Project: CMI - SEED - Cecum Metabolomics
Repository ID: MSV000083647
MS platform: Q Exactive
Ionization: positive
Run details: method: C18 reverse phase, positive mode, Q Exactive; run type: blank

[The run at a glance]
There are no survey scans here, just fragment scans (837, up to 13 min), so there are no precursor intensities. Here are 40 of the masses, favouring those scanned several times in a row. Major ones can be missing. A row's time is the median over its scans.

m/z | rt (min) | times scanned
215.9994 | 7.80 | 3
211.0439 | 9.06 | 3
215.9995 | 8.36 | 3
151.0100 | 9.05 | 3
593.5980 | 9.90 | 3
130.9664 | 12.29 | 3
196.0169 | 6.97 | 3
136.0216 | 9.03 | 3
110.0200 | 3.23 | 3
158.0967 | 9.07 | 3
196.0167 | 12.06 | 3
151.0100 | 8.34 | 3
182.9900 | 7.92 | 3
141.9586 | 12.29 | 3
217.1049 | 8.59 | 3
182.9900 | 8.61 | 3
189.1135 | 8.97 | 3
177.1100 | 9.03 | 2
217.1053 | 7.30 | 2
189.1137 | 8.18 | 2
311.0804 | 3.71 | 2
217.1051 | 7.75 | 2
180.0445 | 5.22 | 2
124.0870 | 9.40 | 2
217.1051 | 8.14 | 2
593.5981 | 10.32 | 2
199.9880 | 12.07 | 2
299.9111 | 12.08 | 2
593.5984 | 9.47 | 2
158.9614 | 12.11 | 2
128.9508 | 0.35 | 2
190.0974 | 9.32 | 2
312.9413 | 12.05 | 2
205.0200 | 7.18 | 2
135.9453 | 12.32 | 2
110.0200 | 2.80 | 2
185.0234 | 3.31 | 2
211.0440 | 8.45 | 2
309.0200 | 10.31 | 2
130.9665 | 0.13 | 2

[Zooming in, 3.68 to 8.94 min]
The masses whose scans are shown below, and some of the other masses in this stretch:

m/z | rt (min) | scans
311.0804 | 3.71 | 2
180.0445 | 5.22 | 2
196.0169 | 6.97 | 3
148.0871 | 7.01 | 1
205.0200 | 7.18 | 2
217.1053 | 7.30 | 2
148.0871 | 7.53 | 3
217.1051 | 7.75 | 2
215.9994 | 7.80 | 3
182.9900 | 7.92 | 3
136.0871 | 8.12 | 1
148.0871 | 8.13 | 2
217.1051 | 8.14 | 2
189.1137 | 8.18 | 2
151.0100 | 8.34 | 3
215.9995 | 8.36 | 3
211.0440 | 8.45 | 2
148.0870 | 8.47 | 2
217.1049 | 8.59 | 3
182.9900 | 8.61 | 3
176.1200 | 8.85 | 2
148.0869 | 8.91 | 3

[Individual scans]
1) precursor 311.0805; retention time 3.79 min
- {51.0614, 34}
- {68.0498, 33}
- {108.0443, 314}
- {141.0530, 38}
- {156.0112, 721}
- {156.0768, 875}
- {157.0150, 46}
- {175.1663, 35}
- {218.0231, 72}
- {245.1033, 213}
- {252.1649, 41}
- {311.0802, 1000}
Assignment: [M+H]+ of Sulfadimethoxine (C12H14N4O4S); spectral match. COc1cc(NS(=O)(=O)c2ccc(N)cc2)nc(OC)n1.
Peak assignments:
  108.0443 C6H6NO+
  156.0112 C6H6NO2S+ (*S(=O)(=O)c1ccc(N)cc1)
  156.0768 C6H10N3O2+ (*Nc1cc(OC)nc(OC)n1)
  218.0231 C6H8N3O4S+ (*S(=O)(=O)Nc1cc(OC)nc(OC)n1)
  245.1033 C12H13N4O2+ (H2O2S lost)
  311.0802 C12H15N4O4S+ precursor

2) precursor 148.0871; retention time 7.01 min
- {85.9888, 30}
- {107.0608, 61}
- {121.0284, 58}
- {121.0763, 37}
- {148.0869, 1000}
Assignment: The ion is C8H10N3+. Confidence 0.98.
Peak assignments:
  107.0608 C6H7N2+ (C2H3N lost)
  121.0763 C7H9N2+ (HCN lost)
  148.0869 C8H10N3+ precursor

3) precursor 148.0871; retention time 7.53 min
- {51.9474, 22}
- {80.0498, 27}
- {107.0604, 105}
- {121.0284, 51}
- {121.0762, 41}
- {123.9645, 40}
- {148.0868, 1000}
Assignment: The ion is C8H10N3+. Confidence 0.99.
Peak assignments:
  80.0498 C5H6N+ (C3H4N2 lost)
  107.0604 C6H7N2+ (C2H3N lost)
  121.0762 C7H9N2+ (HCN lost)
  148.0868 C8H10N3+ precursor

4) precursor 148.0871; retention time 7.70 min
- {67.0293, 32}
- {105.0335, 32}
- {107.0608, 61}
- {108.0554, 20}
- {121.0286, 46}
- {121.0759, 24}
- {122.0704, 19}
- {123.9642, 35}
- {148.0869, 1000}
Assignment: The ion is C8H10N3+. Confidence 1.00.
Peak assignments:
  67.0293 C3H3N2+ (C5H7N lost)
  107.0608 C6H7N2+ (C2H3N lost)
  108.0554 C5H6N3+ (C3H4 lost)
  121.0759 C7H9N2+ (HCN lost)
  122.0704 C6H8N3+ (C2H2 lost)
  148.0869 C8H10N3+ precursor

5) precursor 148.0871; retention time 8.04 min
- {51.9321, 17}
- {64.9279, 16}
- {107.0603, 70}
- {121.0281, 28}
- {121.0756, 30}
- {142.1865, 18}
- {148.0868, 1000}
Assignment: The ion is C8H10N3+. Confidence 0.99.
Peak assignments:
  107.0603 C6H7N2+ (C2H3N lost)
  121.0756 C7H9N2+ (HCN lost)
  148.0868 C8H10N3+ precursor

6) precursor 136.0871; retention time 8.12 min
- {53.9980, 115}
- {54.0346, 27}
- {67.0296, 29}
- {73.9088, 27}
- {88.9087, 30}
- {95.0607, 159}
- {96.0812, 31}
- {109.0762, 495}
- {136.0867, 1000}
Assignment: The ion is C7H10N3+. Confidence 1.00.
Peak assignments:
  54.0346 C3H4N+ (C4H6N2 lost)
  67.0296 C3H3N2+ (C4H7N lost)
  95.0607 C5H7N2+ (C2H3N lost)
  96.0812 C6H10N+ (CN2 lost)
  109.0762 C6H9N2+ (HCN lost)
  136.0867 C7H10N3+ precursor

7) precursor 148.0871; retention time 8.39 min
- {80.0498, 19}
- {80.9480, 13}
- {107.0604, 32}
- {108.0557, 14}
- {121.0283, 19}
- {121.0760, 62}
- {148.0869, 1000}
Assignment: The ion is C8H10N3+. Confidence 0.99.
Peak assignments:
  80.0498 C5H6N+ (C3H4N2 lost)
  107.0604 C6H7N2+ (C2H3N lost)
  108.0557 C5H6N3+ (C3H4 lost)
  121.0760 C7H9N2+ (HCN lost)
  148.0869 C8H10N3+ precursor

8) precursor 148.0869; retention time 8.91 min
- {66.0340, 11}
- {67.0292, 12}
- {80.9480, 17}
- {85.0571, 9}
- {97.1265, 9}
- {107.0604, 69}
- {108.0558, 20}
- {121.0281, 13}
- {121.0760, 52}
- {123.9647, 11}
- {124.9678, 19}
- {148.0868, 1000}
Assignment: The ion is C8H10N3+. Confidence 1.00.
Peak assignments:
  66.0340 C4H4N+ (C4H6N2 lost)
  67.0292 C3H3N2+ (C5H7N lost)
  107.0604 C6H7N2+ (C2H3N lost)
  108.0558 C5H6N3+ (C3H4 lost)
  121.0760 C7H9N2+ (HCN lost)
  148.0868 C8H10N3+ precursor

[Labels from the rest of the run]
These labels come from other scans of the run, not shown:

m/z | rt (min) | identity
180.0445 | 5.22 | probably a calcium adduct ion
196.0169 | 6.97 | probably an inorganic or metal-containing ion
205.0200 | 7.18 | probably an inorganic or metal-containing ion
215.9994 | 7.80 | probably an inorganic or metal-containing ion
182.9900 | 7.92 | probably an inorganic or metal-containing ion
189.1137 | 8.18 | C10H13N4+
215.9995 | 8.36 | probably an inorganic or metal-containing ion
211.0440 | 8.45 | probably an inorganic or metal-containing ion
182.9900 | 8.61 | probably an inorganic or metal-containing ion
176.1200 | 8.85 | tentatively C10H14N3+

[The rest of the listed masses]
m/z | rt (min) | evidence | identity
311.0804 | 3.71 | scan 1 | putatively Sulfadimethoxine, C12H14N4O4S [M+H]+, often an added standard
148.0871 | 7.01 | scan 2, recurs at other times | C8H10N3+ (perhaps background, or a peak's tail)
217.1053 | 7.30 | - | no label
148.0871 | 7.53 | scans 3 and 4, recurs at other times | C8H10N3+ (perhaps background, or a peak's tail)
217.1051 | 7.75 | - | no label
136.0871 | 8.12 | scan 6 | C7H10N3+
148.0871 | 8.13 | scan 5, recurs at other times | C8H10N3+ (perhaps background, or a peak's tail)
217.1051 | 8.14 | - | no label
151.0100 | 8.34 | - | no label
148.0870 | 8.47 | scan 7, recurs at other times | C8H10N3+ (perhaps background, or a peak's tail)
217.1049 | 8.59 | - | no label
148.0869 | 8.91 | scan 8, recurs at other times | C8H10N3+ (perhaps background, or a peak's tail)